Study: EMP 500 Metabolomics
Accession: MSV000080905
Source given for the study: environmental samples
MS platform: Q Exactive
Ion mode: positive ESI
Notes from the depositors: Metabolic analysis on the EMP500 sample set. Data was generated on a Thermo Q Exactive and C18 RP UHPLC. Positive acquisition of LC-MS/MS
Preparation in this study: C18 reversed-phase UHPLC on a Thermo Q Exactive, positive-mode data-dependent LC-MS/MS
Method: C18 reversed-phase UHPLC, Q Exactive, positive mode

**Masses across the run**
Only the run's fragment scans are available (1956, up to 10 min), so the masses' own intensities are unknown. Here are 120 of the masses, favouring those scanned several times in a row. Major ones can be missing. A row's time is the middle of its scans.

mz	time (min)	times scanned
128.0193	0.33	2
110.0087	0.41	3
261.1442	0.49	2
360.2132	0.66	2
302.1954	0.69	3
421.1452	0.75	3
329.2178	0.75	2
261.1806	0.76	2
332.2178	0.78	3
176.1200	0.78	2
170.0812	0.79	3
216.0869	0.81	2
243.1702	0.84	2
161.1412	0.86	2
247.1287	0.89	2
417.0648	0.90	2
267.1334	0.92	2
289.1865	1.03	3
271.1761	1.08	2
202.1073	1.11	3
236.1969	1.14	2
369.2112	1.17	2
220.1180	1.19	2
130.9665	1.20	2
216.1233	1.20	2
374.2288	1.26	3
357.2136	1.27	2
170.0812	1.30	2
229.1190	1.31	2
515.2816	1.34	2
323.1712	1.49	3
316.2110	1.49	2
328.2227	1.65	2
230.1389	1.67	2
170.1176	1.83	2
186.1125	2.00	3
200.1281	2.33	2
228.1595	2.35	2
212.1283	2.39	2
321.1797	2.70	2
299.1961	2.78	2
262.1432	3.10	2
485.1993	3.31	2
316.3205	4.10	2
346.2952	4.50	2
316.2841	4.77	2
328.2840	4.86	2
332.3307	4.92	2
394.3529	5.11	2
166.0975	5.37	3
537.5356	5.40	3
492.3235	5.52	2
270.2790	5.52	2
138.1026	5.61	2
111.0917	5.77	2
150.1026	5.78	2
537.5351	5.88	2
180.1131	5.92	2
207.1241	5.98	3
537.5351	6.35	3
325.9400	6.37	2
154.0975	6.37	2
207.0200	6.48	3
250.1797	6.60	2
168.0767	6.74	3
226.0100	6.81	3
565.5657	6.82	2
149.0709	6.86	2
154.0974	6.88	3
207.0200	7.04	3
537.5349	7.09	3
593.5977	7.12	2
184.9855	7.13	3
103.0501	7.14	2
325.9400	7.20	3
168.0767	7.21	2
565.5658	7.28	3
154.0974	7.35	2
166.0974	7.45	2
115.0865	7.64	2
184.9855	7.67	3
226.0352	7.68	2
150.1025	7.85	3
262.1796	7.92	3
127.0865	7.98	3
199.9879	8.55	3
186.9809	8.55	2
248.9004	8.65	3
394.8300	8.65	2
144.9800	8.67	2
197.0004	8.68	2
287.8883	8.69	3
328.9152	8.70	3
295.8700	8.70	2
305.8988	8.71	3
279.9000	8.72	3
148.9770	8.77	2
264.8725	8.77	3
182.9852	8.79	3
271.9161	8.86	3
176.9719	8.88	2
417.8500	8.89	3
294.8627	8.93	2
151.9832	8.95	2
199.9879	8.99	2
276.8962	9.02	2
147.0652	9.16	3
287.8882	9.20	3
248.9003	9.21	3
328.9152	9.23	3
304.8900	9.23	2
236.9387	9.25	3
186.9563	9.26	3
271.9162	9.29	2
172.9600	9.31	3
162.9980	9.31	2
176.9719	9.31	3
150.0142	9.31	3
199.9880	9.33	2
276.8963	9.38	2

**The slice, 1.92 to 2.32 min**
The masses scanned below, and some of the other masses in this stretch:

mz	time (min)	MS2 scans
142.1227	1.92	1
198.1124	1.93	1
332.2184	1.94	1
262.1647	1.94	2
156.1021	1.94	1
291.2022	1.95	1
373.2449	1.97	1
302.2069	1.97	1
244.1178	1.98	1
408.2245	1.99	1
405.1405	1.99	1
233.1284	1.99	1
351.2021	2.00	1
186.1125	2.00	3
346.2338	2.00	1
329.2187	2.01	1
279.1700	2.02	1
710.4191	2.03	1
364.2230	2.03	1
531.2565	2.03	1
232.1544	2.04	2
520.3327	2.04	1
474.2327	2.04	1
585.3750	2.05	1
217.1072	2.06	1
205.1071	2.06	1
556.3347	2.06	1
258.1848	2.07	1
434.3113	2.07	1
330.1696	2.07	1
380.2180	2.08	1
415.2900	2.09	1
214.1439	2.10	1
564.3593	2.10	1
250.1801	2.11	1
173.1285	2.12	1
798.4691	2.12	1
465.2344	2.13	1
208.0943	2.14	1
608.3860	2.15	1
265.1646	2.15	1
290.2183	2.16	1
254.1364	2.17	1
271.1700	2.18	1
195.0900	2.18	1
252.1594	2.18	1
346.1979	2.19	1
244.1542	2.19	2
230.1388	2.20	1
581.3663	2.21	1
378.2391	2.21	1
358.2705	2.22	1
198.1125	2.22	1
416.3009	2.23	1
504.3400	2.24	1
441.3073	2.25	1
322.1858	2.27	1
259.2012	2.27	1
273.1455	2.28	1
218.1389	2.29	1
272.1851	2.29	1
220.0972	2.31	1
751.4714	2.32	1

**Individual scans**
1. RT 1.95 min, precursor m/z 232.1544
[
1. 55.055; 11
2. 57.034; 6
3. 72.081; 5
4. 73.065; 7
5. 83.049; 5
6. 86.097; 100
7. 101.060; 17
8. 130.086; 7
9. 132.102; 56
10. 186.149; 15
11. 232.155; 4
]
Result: Composition C11H22NO4+; not identified further.
Annotated peaks: 55.055 C4H7+; 57.034 C3H5O+; 72.081 C4H10N+; 73.065 C4H9O+; 83.049 C5H7O+; 86.097 C5H12N+; 101.060 C5H9O2+; 130.086 C6H12NO2+; 132.102 C6H14NO2+; 186.149 C10H20NO2+; 232.155 C11H22NO4+ precursor

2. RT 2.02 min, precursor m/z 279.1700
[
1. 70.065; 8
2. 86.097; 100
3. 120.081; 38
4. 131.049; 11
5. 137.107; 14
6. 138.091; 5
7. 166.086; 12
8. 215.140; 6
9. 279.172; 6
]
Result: [M+H]+ of C15H22N2O3. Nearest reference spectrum H-Leu-Phe-OH, CC(C)CC(N)C(=O)NC(Cc1ccccc1)C(=O)O; the fit is partial, so an isomer is as likely.
Annotated peaks: 70.065 C4H8N+; 86.097 C5H12N+; 120.081 C8H10N+; 166.086 C9H12NO2+; 279.172 C15H23N2O3+ precursor

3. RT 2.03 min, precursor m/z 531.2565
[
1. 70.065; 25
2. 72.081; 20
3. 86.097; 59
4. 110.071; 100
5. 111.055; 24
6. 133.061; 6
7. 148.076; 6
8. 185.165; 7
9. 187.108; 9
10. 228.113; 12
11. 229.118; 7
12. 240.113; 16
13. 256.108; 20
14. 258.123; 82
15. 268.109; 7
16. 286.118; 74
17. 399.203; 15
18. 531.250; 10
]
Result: Ion formula probably C25H35N6O7+.
Annotated peaks: 70.065 C4H8N+; 72.081 C4H10N+; 86.097 C5H12N+; 110.071 C5H8N3+; 111.055 C5H7N2O+; 133.061 C4H9N2O3+; 148.076 C9H10NO+; 185.165 C10H21N2O+; 187.108 C8H15N2O3+; 228.113 C13H14N3O+; 229.118 C10H17N2O4+; 240.113 C14H14N3O+; 256.108 C14H14N3O2+; 258.123 C14H16N3O2+; 268.109 C15H14N3O2+; 286.118 C15H16N3O3+; 399.203 C21H27N4O4+

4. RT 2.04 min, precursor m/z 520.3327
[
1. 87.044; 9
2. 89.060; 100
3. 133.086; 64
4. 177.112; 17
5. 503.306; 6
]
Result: C22H46O12, seen as [M+NH4]+. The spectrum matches undecaethylene glycol, OCCOCCOCCOCCOCCOCCOCCOCCOCCOCCOCCO (MSI level 2).
Annotated peaks: 87.044 C4H7O2+; 89.060 C4H9O2+; 133.086 C6H13O3+; 177.112 C8H17O4+; 503.306 C22H47O12+

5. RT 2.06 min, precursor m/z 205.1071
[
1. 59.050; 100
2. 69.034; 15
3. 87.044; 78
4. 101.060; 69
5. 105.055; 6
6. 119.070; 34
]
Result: Ion C9H17O5+, likely [M+H]+ of C9H16O5; structure open.
Annotated peaks: 59.050 C3H7O+; 69.034 C4H5O+; 87.044 C4H7O2+; 101.060 C5H9O2+; 105.055 C4H9O3+; 119.070 C5H11O3+
Chance of each structure for C9H16O5 [M+H]+: [(2R)-4-methoxy-4-oxobutan-2-yl] (3R)-3-hydroxybutanoate, COC(=O)CC(C)OC(=O)CC(C)O (in silico) (11%); other (89%)

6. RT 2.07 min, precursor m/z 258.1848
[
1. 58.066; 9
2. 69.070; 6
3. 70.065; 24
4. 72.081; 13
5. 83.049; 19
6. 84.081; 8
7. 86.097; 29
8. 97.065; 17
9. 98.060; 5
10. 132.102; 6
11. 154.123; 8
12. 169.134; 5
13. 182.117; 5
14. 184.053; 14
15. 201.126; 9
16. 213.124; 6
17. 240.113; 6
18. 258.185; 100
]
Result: Ion formula probably C17H24NO+.
Annotated peaks: 58.066 C3H8N+; 69.070 C5H9+; 70.065 C4H8N+; 72.081 C4H10N+; 83.049 C5H7O+; 84.081 C5H10N+; 86.097 C5H12N+; 97.065 C6H9O+; 98.060 C5H8NO+; 154.123 C9H16NO+; 258.185 C17H24NO+ precursor

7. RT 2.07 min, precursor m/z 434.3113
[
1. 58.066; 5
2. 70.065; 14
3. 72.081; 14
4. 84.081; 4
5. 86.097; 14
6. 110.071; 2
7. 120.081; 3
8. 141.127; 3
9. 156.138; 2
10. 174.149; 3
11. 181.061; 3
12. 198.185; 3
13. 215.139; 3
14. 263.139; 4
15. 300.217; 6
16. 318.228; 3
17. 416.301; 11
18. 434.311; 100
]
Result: Ion C22H44NO7+; neutral C22H43NO7, RDBE 2; structure open.
Annotated peaks: 58.066 C3H8N+; 70.065 C4H8N+; 72.081 C4H10N+; 84.081 C5H10N+; 86.097 C5H12N+; 120.081 C8H10N+; 141.127 C9H17O+; 156.138 C9H18NO+; 174.149 C9H20NO2+; 198.185 C12H24NO+; 300.217 C16H30NO4+; 318.228 C16H32NO5+; 416.301 C22H42NO6+; 434.311 C22H44NO7+ precursor

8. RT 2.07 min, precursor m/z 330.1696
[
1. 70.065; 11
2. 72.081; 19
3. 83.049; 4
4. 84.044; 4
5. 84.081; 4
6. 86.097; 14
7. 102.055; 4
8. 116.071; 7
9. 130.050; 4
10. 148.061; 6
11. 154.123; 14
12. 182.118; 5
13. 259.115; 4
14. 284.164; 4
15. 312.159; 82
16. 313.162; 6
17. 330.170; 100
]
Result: Ion C19H24NO4+, likely [M+H]+ of C19H23NO4; structure open.
Annotated peaks: 70.065 C4H8N+; 72.081 C4H10N+; 83.049 C5H7O+; 84.044 C4H6NO+; 84.081 C5H10N+; 86.097 C5H12N+; 102.055 C4H8NO2+; 116.071 C5H10NO2+; 130.050 C5H8NO3+; 148.061 C5H10NO4+; 154.123 C9H16NO+; 182.118 C10H16NO2+; 284.164 C18H22NO2+; 312.159 C19H22NO3+; 330.170 C19H24NO4+ precursor

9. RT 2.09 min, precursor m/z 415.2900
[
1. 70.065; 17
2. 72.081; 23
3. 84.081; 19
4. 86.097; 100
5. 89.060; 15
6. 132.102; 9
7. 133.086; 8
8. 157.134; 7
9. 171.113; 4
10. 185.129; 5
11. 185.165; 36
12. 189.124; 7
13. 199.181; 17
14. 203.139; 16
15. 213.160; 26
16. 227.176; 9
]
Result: Ion C20H39N4O5+, likely [M+H]+ of C20H38N4O5; structure open.
Annotated peaks: 70.065 C4H8N+; 72.081 C4H10N+; 84.081 C5H10N+; 86.097 C5H12N+; 132.102 C6H14NO2+; 157.134 C8H17N2O+; 171.113 C8H15N2O2+; 185.129 C9H17N2O2+; 185.165 C10H21N2O+; 189.124 C8H17N2O3+; 199.181 C11H23N2O+; 203.139 C9H19N2O3+; 213.160 C11H21N2O2+; 227.176 C12H23N2O2+

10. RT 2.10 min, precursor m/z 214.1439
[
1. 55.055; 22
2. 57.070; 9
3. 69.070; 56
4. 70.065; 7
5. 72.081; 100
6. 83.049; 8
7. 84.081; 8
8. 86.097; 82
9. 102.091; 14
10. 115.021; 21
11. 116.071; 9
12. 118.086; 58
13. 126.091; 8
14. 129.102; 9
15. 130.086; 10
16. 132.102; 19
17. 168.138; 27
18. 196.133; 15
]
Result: Composition C11H20NO3+; not identified further.
Annotated peaks: 55.055 C4H7+; 57.070 C4H9+; 69.070 C5H9+; 70.065 C4H8N+; 72.081 C4H10N+; 83.049 C5H7O+; 84.081 C5H10N+; 86.097 C5H12N+; 102.091 C5H12NO+; 116.071 C5H10NO2+; 118.086 C5H12NO2+; 126.091 C7H12NO+; 130.086 C6H12NO2+; 132.102 C6H14NO2+; 168.138 C10H18NO+; 196.133 C11H18NO2+

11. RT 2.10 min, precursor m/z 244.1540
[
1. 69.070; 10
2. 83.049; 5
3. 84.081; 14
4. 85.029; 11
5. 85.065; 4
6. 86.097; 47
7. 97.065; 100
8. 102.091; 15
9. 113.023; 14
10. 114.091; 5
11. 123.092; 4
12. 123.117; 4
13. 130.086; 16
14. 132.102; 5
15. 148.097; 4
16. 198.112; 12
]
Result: Composition C12H22NO4+; not identified further. Class: Carboxylic acids and derivatives.
Annotated peaks: 69.070 C5H9+; 83.049 C5H7O+; 84.081 C5H10N+; 85.029 C4H5O2+; 85.065 C5H9O+; 86.097 C5H12N+; 97.065 C6H9O+; 102.091 C5H12NO+; 113.023 C5H5O3+; 114.091 C6H12NO+; 123.117 C9H15+; 130.086 C6H12NO2+; 132.102 C6H14NO2+; 148.097 C6H14NO3+; 198.112 C10H16NO3+

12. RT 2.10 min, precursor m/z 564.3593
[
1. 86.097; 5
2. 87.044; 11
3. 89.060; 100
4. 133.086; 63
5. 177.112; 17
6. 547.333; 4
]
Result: Composition C24H54NO13+; not identified further.
Annotated peaks: 87.044 C4H7O2+; 89.060 C4H9O2+; 133.086 C6H13O3+; 177.112 C8H17O4+; 547.333 C24H51O13+

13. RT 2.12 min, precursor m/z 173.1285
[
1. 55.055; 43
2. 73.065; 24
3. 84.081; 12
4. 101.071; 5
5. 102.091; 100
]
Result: Ion C8H17N2O2+, likely [M+H]+ of C8H16N2O2; structure open.
Annotated peaks: 55.055 C4H7+; 73.065 C4H9O+; 84.081 C5H10N+; 101.071 C4H9N2O+; 102.091 C5H12NO+

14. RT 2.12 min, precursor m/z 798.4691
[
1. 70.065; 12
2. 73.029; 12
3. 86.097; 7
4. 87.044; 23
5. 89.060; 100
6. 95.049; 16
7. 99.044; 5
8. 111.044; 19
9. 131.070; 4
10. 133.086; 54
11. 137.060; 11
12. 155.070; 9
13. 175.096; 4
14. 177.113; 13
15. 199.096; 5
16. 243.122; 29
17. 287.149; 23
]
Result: Small ions: 133.086 C6H13O3+, 111.044 C6H7O2+, 89.060 C4H9O2+, 87.044 C4H7O2+, 86.097 C5H12N+, 73.029 C3H5O2+, 70.065 C4H8N+. Commonly read as 133.086 (polyethylene glycol unit), 89.060 (polyethylene glycol unit), though other structures fit.

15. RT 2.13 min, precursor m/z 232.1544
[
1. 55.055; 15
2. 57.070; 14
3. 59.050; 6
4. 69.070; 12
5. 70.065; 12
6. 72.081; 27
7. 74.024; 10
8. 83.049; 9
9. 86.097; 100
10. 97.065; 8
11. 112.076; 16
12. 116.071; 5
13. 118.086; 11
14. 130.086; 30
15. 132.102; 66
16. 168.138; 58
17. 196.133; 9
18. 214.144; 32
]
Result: Composition C11H22NO4+; not identified further.
Annotated peaks: 55.055 C4H7+; 57.070 C4H9+; 59.050 C3H7O+; 69.070 C5H9+; 70.065 C4H8N+; 72.081 C4H10N+; 74.024 C2H4NO2+; 83.049 C5H7O+; 86.097 C5H12N+; 97.065 C6H9O+; 112.076 C6H10NO+; 116.071 C5H10NO2+; 118.086 C5H12NO2+; 130.086 C6H12NO2+; 132.102 C6H14NO2+; 168.138 C10H18NO+; 196.133 C11H18NO2+; 214.144 C11H20NO3+

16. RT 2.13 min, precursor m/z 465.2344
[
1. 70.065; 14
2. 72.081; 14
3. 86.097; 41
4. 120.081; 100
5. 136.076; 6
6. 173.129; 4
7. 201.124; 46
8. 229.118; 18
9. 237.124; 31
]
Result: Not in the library, but it fragments like Glu-Val-Phe (CC(C)C(NC(=O)C(N)CCC(=O)O)C(=O)NC(Cc1ccccc1)C(=O)O) offset by +71.0371 = +C3H5NO. That gives C22H32N4O7 ([M+H]+). The formula is firmer than the structure.
Annotated peaks: 70.065 C4H8N+; 72.081 C4H10N+; 86.097 C5H12N+; 120.081 C8H10N+; 136.076 C8H10NO+; 201.124 C9H17N2O3+; 229.118 C10H17N2O4+; 237.124 C12H17N2O3+

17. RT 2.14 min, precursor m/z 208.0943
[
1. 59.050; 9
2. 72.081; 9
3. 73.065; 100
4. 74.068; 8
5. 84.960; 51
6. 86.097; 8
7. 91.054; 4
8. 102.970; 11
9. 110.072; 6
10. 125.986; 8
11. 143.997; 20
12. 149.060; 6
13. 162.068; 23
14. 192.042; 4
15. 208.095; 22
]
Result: Ion formula probably C9H15NNaO3+. This ion alone may not settle the call.

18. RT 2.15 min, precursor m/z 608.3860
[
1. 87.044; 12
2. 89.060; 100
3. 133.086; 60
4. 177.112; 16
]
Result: [M+NH4]+ of C26H54O14. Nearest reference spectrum HO-PEG13-OH, OCCOCCOCCOCCOCCOCCOCCOCCOCCOCCOCCOCCOCCO; the fit is partial, so an isomer is as likely.
Annotated peaks: 87.044 C4H7O2+; 89.060 C4H9O2+; 133.086 C6H13O3+; 177.112 C8H17O4+

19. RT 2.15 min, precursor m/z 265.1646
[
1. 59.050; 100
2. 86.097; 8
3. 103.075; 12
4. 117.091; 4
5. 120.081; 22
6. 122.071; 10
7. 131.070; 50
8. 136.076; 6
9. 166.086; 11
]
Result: Formula candidates: C12H25O6+, score 0.33. Small ions: 136.076 C8H10NO+, 131.070 C6H11O3+, 120.081 C8H10N+, 103.075 C5H11O2+, 86.097 C5H12N+, 59.050 C3H7O+. Commonly read as 120.081 (phenylalanine immonium), though other structures fit.

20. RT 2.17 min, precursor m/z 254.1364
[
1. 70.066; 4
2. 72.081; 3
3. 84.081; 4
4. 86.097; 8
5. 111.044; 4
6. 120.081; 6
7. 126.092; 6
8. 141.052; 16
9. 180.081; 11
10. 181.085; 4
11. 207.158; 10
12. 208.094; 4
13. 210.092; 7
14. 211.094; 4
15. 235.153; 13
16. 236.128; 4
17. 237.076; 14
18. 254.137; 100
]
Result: Ion C11H21NNaO4+, likely [M+Na]+ of C11H21NO4; structure open. This ion alone may not settle the call.
Annotated peaks: 70.066 C4H8N+; 72.081 C4H10N+; 84.081 C5H10N+; 86.097 C5H12N+; 111.044 C6H7O2+; 120.081 C8H10N+; 126.092 C7H12NO+; 141.052 C5H10NaO3+; 208.094 C9H15NNaO3+; 254.137 C11H21NNaO4+ precursor

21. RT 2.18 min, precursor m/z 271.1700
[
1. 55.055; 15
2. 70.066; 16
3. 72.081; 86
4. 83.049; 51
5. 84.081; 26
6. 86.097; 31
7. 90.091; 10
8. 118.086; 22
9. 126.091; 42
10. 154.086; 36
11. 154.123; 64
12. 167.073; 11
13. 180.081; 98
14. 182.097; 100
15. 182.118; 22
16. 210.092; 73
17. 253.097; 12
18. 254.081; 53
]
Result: Small ions: 90.091 C4H12NO+, 86.097 C5H12N+, 84.081 C5H10N+, 83.049 C5H7O+, 72.081 C4H10N+, 70.066 C4H8N+, 55.055 C4H7+. Commonly read as 86.097 (leucine or isoleucine immonium), 84.081 (lysine or pipecolate immonium), 70.066 (proline immonium), though other structures fit.

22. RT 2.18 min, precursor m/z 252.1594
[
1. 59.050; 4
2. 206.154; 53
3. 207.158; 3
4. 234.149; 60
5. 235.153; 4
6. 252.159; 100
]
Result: Ion C14H22NO3+, likely [M+H]+ of C14H21NO3; structure open.
Annotated peaks: 59.050 C3H7O+; 206.154 C13H20NO+; 234.149 C14H20NO2+; 252.159 C14H22NO3+ precursor
Chance of each structure for C14H21NO3 [M+H]+: CC(C)CC(NCCc1ccc(O)cc1)C(=O)O (10%); 8-(5-hydroxy-6-methyl-2-pyridinyl)octanoic acid, Cc1nc(CCCCCCCC(=O)O)ccc1O (6%); 2-[(2-hydroxy-2-phenylethyl)amino]-4-methylpentanoic acid, CC(C)CC(NCC(O)c1ccccc1)C(=O)O (5%); other (79%)

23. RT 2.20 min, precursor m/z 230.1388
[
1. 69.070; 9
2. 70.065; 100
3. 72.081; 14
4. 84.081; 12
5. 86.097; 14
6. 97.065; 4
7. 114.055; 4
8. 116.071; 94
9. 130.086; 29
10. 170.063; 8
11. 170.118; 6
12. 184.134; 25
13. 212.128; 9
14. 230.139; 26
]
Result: Ion C11H20NO4+, likely [M+H]+ of C11H19NO4; structure open.
Annotated peaks: 69.070 C5H9+; 70.065 C4H8N+; 72.081 C4H10N+; 84.081 C5H10N+; 86.097 C5H12N+; 97.065 C6H9O+; 114.055 C5H8NO2+; 116.071 C5H10NO2+; 130.086 C6H12NO2+; 170.118 C9H16NO2+; 184.134 C10H18NO2+; 212.128 C11H18NO3+; 230.139 C11H20NO4+ precursor
Chance of each structure for C11H19NO4 [M+H]+: CCCC(O)CC(=O)N1CCCC1C(=O)O (in silico) (9%); CC(C)CC(O)C(=O)N1CCCC1C(=O)O (in silico) (5%); other (86%)

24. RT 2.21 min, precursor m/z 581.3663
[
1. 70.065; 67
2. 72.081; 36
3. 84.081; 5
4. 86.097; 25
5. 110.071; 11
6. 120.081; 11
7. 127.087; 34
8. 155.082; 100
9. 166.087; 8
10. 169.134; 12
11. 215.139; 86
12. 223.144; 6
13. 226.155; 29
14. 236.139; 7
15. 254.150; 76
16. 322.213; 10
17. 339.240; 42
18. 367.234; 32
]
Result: Ion C28H49N6O7+, likely [M+H]+ of C28H48N6O7; structure open.
Annotated peaks: 70.065 C4H8N+; 72.081 C4H10N+; 84.081 C5H10N+; 86.097 C5H12N+; 110.071 C5H8N3+; 120.081 C8H10N+; 127.087 C6H11N2O+; 155.082 C7H11N2O2+; 166.087 C9H12NO2+; 169.134 C9H17N2O+; 215.139 C10H19N2O3+; 223.144 C12H19N2O2+; 226.155 C11H20N3O2+; 236.139 C12H18N3O2+; 254.150 C12H20N3O3+; 322.213 C17H28N3O3+; 339.240 C17H31N4O3+; 367.234 C18H31N4O4+

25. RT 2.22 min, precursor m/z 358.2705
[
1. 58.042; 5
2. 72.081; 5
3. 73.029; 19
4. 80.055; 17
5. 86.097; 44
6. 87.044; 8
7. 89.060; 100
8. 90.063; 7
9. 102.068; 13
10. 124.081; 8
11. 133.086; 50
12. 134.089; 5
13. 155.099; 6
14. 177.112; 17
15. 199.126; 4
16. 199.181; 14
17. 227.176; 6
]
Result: Ion C18H36N3O4+, likely [M+H]+ of C18H35N3O4; structure open.
Annotated peaks: 72.081 C4H10N+; 73.029 C3H5O2+; 86.097 C5H12N+; 87.044 C4H7O2+; 199.181 C11H23N2O+; 227.176 C12H23N2O2+

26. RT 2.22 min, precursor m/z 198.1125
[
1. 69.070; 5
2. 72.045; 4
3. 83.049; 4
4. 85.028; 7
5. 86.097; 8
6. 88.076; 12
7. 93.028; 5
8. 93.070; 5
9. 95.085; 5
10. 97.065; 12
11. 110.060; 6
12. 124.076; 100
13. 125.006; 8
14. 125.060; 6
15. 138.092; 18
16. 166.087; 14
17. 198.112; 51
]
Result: Composition C10H16NO3+; not identified further.
Annotated peaks: 69.070 C5H9+; 72.045 C3H6NO+; 83.049 C5H7O+; 85.028 C4H5O2+; 86.097 C5H12N+; 88.076 C4H10NO+; 93.070 C7H9+; 95.085 C7H11+; 97.065 C6H9O+; 110.060 C6H8NO+; 124.076 C7H10NO+; 125.060 C7H9O2+; 138.092 C8H12NO+; 166.087 C9H12NO2+; 198.112 C10H16NO3+ precursor

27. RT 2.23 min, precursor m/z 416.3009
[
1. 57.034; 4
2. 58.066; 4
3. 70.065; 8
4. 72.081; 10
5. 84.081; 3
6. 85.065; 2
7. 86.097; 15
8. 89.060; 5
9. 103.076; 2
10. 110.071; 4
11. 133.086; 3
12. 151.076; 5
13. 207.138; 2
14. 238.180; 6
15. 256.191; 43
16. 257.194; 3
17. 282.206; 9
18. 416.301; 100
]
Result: Level 4: C22H41NO6 | [M+H]+.
Annotated peaks: 57.034 C3H5O+; 58.066 C3H8N+; 70.065 C4H8N+; 72.081 C4H10N+; 84.081 C5H10N+; 85.065 C5H9O+; 86.097 C5H12N+; 103.076 C5H11O2+; 151.076 C9H11O2+; 207.138 C13H19O2+; 238.180 C14H24NO2+; 256.191 C14H26NO3+; 282.206 C16H28NO3+; 416.301 C22H42NO6+ precursor

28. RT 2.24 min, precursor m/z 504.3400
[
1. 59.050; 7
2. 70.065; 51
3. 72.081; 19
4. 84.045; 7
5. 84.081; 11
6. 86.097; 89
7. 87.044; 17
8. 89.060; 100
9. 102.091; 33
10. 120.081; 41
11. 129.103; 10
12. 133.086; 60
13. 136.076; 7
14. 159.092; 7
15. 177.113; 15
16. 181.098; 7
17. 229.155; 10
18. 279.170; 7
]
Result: Ion formula probably C22H50NO11+.
Annotated peaks: 59.050 C3H7O+; 87.044 C4H7O2+; 89.060 C4H9O2+; 133.086 C6H13O3+; 177.113 C8H17O4+

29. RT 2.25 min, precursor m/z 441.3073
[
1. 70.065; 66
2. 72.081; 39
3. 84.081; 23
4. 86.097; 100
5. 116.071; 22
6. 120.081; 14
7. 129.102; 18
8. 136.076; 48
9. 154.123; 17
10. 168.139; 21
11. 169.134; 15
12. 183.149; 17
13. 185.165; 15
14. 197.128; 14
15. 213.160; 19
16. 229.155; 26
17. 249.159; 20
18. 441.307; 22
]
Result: Ion C22H41N4O5+, likely [M+H]+ of C22H40N4O5; structure open.
Annotated peaks: 70.065 C4H8N+; 72.081 C4H10N+; 84.081 C5H10N+; 86.097 C5H12N+; 116.071 C5H10NO2+; 120.081 C8H10N+; 129.102 C6H13N2O+; 136.076 C8H10NO+; 154.123 C9H16NO+; 168.139 C10H18NO+; 169.134 C9H17N2O+; 183.149 C10H19N2O+; 185.165 C10H21N2O+; 197.128 C10H17N2O2+; 213.160 C11H21N2O2+; 229.155 C11H21N2O3+; 249.159 C14H21N2O2+; 441.307 C22H41N4O5+ precursor

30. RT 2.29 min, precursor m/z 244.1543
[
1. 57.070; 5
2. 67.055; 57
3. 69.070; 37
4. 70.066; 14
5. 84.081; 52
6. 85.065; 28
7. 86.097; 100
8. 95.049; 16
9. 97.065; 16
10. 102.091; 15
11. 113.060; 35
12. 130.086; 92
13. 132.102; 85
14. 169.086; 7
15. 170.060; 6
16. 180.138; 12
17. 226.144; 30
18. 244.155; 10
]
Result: Composition C12H22NO4+; not identified further.
Annotated peaks: 57.070 C4H9+; 67.055 C5H7+; 69.070 C5H9+; 70.066 C4H8N+; 84.081 C5H10N+; 85.065 C5H9O+; 86.097 C5H12N+; 95.049 C6H7O+; 97.065 C6H9O+; 102.091 C5H12NO+; 113.060 C6H9O2+; 130.086 C6H12NO2+; 132.102 C6H14NO2+; 169.086 C9H13O3+; 180.138 C11H18NO+; 226.144 C12H20NO3+; 244.155 C12H22NO4+ precursor

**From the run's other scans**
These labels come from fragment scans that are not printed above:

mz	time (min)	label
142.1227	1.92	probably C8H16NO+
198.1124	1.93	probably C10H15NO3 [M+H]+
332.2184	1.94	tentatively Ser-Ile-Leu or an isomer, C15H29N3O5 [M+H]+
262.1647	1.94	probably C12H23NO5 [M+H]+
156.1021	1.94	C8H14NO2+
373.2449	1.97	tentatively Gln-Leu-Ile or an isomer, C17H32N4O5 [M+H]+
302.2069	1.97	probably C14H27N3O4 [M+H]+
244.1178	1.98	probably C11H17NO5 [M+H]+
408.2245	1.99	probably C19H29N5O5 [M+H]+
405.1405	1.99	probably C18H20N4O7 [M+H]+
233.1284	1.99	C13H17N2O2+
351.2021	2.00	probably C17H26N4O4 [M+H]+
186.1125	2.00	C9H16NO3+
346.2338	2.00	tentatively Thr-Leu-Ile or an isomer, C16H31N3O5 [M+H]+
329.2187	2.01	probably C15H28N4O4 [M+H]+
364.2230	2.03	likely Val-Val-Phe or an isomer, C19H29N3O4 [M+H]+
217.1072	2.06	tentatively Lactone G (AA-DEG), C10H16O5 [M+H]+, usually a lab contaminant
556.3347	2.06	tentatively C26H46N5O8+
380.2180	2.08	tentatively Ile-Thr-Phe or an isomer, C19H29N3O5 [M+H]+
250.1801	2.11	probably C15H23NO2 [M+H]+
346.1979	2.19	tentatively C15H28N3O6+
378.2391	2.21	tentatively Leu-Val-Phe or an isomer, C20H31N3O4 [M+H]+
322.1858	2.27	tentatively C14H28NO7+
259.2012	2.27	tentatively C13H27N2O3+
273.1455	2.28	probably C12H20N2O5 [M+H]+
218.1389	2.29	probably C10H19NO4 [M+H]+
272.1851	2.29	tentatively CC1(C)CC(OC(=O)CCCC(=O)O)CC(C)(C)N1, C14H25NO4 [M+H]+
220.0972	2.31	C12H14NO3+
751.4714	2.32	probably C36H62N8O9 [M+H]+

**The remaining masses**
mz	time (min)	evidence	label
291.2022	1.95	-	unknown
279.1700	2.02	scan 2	tentatively H-Leu-Phe-OH or an isomer, C15H22N2O3 [M+H]+
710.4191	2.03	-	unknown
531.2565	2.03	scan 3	tentatively C25H35N6O7+
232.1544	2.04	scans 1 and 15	C11H22NO4+
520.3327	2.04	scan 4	putatively undecaethylene glycol, C22H46O12 [M+NH4]+, usually a lab contaminant
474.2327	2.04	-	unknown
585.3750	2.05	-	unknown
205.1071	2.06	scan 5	probably C9H16O5 [M+H]+
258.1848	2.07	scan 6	tentatively C17H24NO+
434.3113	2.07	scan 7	C22H44NO7+
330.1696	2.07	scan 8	probably C19H23NO4 [M+H]+
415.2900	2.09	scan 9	probably C20H38N4O5 [M+H]+
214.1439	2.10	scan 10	C11H20NO3+
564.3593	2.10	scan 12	C24H54NO13+
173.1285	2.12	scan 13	probably C8H16N2O2 [M+H]+
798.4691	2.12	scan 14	unknown
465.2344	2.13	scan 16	probably C22H32N4O7 [M+H]+
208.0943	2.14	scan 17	tentatively C9H15NNaO3+
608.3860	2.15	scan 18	tentatively HO-PEG13-OH or an isomer, C26H54O14 [M+NH4]+, usually a lab contaminant
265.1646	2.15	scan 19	unknown
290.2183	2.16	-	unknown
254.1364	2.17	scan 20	probably C11H21NO4 [M+Na]+
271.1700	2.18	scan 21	unknown
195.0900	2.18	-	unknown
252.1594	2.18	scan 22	probably C14H21NO3 [M+H]+
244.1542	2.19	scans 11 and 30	C12H22NO4+
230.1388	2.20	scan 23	probably C11H19NO4 [M+H]+
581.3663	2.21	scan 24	probably C28H48N6O7 [M+H]+
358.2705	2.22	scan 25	probably C18H35N3O4 [M+H]+
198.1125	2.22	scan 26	C10H16NO3+
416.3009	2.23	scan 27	probably C22H41NO6 [M+H]+
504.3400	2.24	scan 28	tentatively C22H50NO11+
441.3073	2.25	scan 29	probably C22H40N4O5 [M+H]+